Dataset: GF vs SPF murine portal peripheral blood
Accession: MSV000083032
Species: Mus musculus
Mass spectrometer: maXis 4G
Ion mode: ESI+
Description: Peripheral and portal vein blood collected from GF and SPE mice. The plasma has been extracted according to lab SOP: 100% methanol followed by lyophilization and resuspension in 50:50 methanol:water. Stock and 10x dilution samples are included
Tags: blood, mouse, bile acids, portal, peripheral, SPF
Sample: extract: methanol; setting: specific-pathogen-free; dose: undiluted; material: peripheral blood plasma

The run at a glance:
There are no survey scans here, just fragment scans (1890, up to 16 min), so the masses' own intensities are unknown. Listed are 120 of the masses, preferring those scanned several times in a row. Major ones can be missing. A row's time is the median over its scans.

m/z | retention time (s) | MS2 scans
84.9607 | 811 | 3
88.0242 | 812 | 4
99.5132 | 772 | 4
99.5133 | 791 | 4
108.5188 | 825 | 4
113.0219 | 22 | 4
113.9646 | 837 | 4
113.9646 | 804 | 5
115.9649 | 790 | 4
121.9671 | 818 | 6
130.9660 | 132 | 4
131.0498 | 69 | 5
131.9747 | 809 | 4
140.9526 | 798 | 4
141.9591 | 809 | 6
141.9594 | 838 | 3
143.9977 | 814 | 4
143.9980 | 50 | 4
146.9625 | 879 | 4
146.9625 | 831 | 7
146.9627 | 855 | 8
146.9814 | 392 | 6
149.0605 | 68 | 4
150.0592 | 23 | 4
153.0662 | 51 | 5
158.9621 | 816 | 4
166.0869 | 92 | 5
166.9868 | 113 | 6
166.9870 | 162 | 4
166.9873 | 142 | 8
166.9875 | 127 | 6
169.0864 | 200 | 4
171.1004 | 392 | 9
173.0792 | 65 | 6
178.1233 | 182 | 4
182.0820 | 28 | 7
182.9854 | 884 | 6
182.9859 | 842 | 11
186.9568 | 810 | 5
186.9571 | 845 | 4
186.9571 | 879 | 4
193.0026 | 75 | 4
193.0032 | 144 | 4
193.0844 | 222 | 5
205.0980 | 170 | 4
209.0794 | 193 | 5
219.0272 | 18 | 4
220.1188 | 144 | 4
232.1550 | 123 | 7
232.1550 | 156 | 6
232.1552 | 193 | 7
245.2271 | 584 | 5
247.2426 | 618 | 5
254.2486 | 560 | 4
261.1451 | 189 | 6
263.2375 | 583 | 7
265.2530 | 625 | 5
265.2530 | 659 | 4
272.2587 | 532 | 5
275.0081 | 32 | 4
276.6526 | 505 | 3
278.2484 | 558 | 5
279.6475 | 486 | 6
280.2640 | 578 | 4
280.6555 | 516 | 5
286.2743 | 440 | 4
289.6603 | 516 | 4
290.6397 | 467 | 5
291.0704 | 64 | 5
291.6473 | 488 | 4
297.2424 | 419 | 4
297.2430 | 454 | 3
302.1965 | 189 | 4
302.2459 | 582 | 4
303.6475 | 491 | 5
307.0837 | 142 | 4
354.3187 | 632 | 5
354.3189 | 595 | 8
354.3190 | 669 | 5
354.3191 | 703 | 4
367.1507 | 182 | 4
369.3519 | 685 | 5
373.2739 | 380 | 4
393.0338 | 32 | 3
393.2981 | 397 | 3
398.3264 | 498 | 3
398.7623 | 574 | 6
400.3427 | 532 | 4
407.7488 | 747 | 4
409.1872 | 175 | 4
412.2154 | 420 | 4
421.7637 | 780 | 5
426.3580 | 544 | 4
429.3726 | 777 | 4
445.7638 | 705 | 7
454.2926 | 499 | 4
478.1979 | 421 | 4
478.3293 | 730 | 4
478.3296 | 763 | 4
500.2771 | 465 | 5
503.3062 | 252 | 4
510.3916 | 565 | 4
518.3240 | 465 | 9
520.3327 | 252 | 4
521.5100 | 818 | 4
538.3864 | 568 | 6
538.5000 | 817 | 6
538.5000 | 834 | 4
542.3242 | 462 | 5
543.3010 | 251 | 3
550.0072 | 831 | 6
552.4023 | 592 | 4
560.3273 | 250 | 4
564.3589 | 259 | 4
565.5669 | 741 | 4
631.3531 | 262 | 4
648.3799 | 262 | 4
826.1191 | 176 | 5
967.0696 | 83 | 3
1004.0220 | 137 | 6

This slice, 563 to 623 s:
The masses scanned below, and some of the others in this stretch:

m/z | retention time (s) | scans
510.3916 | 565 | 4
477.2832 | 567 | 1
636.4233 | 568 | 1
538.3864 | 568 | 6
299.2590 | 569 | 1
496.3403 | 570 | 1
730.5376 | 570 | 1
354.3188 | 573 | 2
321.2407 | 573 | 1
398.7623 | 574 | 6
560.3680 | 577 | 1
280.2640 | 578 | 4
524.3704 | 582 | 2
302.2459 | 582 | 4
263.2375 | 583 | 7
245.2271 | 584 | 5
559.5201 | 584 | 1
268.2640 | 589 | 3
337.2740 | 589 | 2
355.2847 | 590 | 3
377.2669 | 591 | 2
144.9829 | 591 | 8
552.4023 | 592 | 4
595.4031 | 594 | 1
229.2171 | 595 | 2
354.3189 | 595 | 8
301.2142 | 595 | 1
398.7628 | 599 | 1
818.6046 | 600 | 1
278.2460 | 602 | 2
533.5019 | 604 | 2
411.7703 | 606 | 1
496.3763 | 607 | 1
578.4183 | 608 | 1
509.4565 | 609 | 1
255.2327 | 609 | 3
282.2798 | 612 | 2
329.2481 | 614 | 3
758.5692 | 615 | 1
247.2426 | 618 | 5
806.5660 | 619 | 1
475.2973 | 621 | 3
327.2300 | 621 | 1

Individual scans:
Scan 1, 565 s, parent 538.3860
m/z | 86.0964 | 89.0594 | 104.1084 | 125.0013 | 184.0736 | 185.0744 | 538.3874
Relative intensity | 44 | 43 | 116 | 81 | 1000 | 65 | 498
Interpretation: lysophosphatidylcholine; LPC 19:0; C27H56NO7P; [M+H]+.
Annotated peaks: 538.3874 C27H57NO7P+ precursor; 184.0736 C5H15NO4P+; 125.0013 C2H6O4P+; 104.1084 C5H14NO+; 86.0964 C5H12N+

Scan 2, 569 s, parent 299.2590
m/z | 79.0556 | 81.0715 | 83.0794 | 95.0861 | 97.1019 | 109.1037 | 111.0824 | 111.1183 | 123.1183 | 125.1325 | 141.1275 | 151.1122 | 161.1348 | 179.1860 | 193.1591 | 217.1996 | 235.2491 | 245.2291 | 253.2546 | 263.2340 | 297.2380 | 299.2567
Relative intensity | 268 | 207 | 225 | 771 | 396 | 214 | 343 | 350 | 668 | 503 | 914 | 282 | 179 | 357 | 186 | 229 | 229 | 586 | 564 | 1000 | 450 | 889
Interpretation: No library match. No formula scored well. Mass differences fit CH2O2 to 253.2546, 3 H2O to 245.2291. By mass alone: 97.1019 C7H13+, 95.0861 C7H11+.

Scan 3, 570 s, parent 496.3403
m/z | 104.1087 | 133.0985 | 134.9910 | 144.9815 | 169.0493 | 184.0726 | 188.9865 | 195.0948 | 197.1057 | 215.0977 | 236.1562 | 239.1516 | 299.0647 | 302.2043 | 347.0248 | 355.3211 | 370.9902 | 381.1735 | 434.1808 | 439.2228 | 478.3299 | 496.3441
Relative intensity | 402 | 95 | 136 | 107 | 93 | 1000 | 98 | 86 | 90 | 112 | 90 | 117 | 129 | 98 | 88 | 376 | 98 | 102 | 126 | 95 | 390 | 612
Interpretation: The ion is C24H51NO7P+.

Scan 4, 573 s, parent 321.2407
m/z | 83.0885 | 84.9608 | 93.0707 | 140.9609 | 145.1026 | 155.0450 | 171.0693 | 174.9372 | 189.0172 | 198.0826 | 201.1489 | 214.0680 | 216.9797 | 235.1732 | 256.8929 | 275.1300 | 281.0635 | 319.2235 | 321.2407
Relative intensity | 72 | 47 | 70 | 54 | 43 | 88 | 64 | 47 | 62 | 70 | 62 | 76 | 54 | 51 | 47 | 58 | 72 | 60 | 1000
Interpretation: The ion is C18H34NaO3+. This ion alone may not settle the call.

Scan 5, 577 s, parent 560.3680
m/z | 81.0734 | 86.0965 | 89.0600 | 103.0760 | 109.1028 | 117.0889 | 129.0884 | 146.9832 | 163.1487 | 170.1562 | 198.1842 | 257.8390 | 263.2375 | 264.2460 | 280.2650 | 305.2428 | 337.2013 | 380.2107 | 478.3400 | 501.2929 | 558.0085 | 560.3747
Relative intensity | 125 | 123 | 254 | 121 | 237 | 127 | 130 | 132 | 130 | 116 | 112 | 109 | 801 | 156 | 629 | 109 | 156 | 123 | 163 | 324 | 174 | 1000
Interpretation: Tentatively the lipid LPC 19:0 (C27H56NO7P, [M+Na]+). A better scan would help confirm this. Confidence 0.69.
Annotated peaks: 560.3747 C27H56NNaO7P+ precursor; 280.2650 C18H34NO+; 263.2375 C18H31O+; 163.1487 C12H19+; 146.9832 C2H5NaO4P+; 109.1028 C8H13+; 103.0760 C5H11O2+; 86.0965 C5H12N+

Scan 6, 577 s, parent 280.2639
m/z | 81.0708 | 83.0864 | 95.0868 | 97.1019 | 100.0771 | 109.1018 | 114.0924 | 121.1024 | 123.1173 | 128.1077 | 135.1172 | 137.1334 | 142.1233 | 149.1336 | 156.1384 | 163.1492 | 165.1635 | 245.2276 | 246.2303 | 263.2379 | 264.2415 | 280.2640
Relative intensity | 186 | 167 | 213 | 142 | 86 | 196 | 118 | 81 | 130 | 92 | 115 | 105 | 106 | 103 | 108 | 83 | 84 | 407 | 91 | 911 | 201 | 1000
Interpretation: Likely the lipid FA 18:2 amide (C18H33NO, [M+H]+). Confidence 0.77.
Annotated peaks: 280.2640 C18H34NO+ precursor; 263.2379 C18H31O+ (loss of NH3); 245.2276 C18H29+ (loss of H2O + NH3); 163.1492 C12H19+; 156.1384 C9H18NO+; 149.1336 C11H17+; 142.1233 C8H16NO+; 137.1334 C10H17+; 135.1172 C10H15+; 128.1077 C7H14NO+; 123.1173 C9H15+; 121.1024 C9H13+; 114.0924 C6H12NO+; 109.1018 C8H13+; 100.0771 C5H10NO+; 97.1019 C7H13+; 95.0868 C7H11+; 83.0864 C6H11+; 81.0708 C6H9+

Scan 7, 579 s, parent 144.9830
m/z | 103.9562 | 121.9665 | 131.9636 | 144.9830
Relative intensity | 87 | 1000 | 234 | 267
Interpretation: Tentative composition C5H2N2NaS+. This spectrum alone may not be enough to confirm it. Much of the strong signal is not assigned to this ion.

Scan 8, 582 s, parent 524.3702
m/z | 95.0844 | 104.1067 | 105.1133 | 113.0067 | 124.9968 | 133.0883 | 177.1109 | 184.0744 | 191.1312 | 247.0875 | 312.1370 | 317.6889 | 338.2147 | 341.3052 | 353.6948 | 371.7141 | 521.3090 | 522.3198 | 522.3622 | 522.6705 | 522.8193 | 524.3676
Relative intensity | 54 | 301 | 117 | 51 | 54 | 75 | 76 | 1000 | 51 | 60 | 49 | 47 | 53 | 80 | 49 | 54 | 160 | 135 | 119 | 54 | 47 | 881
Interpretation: Lipid: LPC 18:0 (C26H54NO7P, [M+H]+).
Annotated peaks: 184.0744 C5H15NO4P+; 104.1067 C5H14NO+

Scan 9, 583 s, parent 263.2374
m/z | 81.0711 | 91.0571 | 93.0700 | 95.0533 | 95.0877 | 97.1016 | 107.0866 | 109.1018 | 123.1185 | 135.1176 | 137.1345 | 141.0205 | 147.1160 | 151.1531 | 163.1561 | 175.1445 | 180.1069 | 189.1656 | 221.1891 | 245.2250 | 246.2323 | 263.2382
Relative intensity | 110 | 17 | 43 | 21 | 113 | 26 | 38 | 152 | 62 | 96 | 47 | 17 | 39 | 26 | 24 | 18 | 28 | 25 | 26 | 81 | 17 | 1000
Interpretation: Appears at about the same time as scan 6, and together they fit one molecule, C18H33NO, as [M+H]+ there and [M+H-NH3]+ here. The ion is then C18H31O+.

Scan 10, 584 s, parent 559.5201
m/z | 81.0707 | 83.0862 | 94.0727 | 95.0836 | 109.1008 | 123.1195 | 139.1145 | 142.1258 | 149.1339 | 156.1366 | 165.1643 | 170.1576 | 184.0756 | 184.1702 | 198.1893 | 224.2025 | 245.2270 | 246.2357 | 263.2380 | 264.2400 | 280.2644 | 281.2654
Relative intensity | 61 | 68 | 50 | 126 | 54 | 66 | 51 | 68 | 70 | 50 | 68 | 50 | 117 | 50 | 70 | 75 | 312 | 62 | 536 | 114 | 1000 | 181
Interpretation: The ion is C36H67N2O2+. Confidence 0.97.
Annotated peaks: 280.2644 C18H34NO+; 263.2380 C18H31O+; 245.2270 C18H29+; 224.2025 C14H26NO+; 184.1702 C11H22NO+; 165.1643 C12H21+; 149.1339 C11H17+; 83.0862 C6H11+; 81.0707 C6H9+

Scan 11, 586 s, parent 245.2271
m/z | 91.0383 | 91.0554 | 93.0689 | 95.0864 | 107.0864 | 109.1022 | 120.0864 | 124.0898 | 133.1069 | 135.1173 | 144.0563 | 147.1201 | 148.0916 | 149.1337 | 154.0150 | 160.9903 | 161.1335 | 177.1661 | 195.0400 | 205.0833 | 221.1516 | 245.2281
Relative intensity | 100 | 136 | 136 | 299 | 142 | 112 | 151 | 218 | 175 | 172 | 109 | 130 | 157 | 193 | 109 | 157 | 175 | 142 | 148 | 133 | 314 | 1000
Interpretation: The ion is C18H29+. A better scan would help confirm this.

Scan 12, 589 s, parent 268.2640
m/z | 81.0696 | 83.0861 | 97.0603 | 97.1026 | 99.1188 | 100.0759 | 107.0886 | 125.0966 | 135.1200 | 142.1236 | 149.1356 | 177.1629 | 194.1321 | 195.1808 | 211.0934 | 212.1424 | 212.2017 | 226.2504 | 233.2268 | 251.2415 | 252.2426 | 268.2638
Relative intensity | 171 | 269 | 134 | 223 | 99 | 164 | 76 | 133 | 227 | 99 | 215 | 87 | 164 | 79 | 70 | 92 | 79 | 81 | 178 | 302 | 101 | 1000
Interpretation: Tentative composition C17H34NO+.

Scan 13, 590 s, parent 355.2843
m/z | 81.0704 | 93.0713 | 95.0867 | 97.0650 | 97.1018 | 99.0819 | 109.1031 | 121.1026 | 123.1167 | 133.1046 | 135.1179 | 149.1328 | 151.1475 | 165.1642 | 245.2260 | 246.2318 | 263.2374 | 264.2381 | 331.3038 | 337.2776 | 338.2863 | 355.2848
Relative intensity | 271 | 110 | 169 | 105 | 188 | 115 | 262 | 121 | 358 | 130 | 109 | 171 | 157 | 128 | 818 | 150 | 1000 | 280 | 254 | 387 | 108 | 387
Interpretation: C21H39O4+; most likely C21H38O4 as [M+H]+. No structure assigned. A better scan would help confirm this. Confidence 0.72.
Annotated peaks: 355.2848 C21H39O4+ precursor; 263.2374 C18H31O+ (loss of C3H8O3); 165.1642 C12H21+; 149.1328 C11H17+; 135.1179 C10H15+; 123.1167 C9H15+; 121.1026 C9H13+; 99.0819 C6H11O+; 97.1018 C7H13+; 97.0650 C6H9O+; 95.0867 C7H11+; 93.0713 C7H9+; 81.0704 C6H9+

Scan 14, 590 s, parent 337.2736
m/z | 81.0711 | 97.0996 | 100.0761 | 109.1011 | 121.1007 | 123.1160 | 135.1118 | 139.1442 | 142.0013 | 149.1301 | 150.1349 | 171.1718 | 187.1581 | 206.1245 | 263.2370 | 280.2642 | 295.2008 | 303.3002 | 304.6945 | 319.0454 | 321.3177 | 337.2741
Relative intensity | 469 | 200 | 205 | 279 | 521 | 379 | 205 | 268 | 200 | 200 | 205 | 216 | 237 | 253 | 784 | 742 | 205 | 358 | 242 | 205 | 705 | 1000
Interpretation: Tentative composition C21H37O3+. Much of the strong signal is not assigned to this ion.

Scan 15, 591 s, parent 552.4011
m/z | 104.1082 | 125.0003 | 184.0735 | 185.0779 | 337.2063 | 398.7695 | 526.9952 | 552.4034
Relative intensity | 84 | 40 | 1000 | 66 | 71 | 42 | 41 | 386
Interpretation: lysophosphatidylcholine; LPC 20:0; C28H58NO7P; [M+H]+.
Annotated peaks: 552.4034 C28H59NO7P+ precursor; 184.0735 C5H15NO4P+; 125.0003 C2H6O4P+; 104.1082 C5H14NO+

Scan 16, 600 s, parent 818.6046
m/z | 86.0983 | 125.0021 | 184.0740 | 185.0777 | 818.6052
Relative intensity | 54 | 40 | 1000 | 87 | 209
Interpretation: Lipid: PC O-40:7 (C48H84NO7P, [M+H]+).
Annotated peaks: 818.6052 C48H85NO7P+ precursor; 184.0740 C5H15NO4P+

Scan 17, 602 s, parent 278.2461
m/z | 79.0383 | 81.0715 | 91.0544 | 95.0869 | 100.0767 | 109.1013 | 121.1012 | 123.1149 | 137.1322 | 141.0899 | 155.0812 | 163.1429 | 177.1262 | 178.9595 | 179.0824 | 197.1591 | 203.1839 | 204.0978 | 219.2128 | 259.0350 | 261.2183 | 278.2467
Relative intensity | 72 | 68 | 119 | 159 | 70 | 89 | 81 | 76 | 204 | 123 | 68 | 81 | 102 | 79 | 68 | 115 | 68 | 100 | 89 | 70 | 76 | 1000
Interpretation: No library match. No formula scored well. By mass alone: 121.1012 C9H13+, 109.1013 C8H13+, 100.0767 C5H10NO+, 91.0544 C7H7+.

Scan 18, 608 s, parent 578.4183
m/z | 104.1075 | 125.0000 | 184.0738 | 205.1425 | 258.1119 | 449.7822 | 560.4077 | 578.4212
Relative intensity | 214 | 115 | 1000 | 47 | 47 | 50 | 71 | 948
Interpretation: Lipid: LPC 22:1 (C30H60NO7P, [M+H]+). Double-bond position and branching are not determined.
Annotated peaks: 578.4212 C30H61NO7P+ precursor; 258.1119 C8H21NO6P+; 184.0738 C5H15NO4P+; 125.0000 C2H6O4P+; 104.1075 C5H14NO+

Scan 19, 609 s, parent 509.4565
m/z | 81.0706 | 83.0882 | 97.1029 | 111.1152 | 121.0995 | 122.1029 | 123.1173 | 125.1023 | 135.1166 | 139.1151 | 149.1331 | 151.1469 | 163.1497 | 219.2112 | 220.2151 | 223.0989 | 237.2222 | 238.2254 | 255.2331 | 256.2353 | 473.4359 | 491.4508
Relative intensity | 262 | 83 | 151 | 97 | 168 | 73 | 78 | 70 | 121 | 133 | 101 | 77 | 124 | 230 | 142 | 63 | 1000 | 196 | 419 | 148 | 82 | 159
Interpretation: The ion is C32H61O4+. Confidence 1.00.
Annotated peaks: 491.4508 C32H59O3+ (loss of H2O); 255.2331 C16H31O2+; 237.2222 C16H29O+; 219.2112 C16H27+; 163.1497 C12H19+; 149.1331 C11H17+; 123.1173 C9H15+; 81.0706 C6H9+

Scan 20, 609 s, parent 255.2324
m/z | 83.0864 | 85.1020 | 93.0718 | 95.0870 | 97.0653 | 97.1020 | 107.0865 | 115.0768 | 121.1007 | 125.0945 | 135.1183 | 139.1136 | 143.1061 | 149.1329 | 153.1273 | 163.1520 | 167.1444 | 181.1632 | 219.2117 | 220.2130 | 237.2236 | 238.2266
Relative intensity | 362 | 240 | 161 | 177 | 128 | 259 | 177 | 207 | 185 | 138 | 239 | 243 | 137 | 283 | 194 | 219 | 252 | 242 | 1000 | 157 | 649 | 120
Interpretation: The ion is C16H31O2+. Confidence 1.00.
Annotated peaks: 237.2236 C16H29O+ (loss of H2O); 219.2117 C16H27+ (loss of 2 H2O); 167.1444 C11H19O+ (loss of C5H12O); 153.1273 C10H17O+; 135.1183 C10H15+; 115.0768 C6H11O2+; 107.0865 C8H11+; 97.1020 C7H13+; 97.0653 C6H9O+; 95.0870 C7H11+; 85.1020 C6H13+; 83.0864 C6H11+

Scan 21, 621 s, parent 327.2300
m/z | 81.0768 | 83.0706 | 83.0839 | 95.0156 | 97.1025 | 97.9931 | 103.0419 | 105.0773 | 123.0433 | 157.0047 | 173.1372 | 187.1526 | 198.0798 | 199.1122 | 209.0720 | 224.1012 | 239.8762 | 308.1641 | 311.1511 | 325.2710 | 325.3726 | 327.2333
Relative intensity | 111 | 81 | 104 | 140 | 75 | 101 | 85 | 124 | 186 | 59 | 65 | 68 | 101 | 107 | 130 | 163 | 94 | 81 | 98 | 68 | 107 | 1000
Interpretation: Tentative composition C20H32NaO2+. A better scan would help confirm this.

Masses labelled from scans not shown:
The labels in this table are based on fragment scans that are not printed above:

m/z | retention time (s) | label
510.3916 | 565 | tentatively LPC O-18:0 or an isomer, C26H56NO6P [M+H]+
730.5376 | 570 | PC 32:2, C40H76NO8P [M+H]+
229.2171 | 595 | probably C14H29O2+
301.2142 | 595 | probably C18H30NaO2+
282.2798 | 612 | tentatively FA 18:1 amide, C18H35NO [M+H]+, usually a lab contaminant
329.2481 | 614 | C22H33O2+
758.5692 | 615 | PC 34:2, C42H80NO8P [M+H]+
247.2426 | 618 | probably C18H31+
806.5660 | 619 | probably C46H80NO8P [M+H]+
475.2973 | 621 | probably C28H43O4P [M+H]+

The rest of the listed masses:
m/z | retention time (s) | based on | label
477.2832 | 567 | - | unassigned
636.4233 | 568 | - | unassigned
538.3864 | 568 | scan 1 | LPC 19:0, C27H56NO7P [M+H]+
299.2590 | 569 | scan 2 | unassigned
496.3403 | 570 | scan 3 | probably C24H51NO7P+
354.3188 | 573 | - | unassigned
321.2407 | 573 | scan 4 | probably C18H34NaO3+
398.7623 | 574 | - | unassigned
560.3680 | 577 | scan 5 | tentatively LPC 19:0, C27H56NO7P [M+Na]+
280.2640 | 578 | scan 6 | likely FA 18:2 amide, C18H33NO [M+H]+
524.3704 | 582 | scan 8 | LPC 18:0, C26H54NO7P [M+H]+
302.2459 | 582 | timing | probably [M+Na]+ of the molecule that gives 280.2640 (likely FA 18:2 amide)
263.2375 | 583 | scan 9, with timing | probably [M+H-NH3]+ of the molecule that gives 280.2640 (likely FA 18:2 amide)
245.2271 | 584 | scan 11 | probably C18H29+
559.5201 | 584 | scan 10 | C36H67N2O2+
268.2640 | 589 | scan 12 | tentatively C17H34NO+
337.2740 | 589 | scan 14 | tentatively C21H37O3+ (the spectrum may be mixed)
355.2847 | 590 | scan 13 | probably C21H38O4 [M+H]+
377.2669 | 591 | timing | probably [M+Na]+ of the molecule that gives 355.2847 (C21H38O4)
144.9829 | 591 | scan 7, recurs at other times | tentatively C5H2N2NaS+ (the spectrum may be mixed) (perhaps background, or a peak's tail)
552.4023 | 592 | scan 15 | LPC 20:0, C28H58NO7P [M+H]+
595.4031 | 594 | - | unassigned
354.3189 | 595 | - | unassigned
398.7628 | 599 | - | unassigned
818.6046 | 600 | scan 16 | PC O-40:7, C48H84NO7P [M+H]+
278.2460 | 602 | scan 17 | unassigned
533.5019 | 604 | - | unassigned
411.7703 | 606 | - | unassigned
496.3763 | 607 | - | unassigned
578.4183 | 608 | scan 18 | LPC 22:1, C30H60NO7P [M+H]+
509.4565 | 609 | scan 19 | C32H61O4+
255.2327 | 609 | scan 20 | C16H31O2+
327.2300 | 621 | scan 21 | tentatively C20H32NaO2+

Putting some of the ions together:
- At 578 s, 3 masses probably come from one molecule, likely FA 18:2 amide (C18H33NO): 280.2640 [M+H]+, 302.2459 [M+Na]+ and 263.2375 [M+H-NH3]+.
- At 590 s, 2 masses probably come from one molecule, C21H38O4: 355.2847 [M+H]+ and 377.2669 [M+Na]+.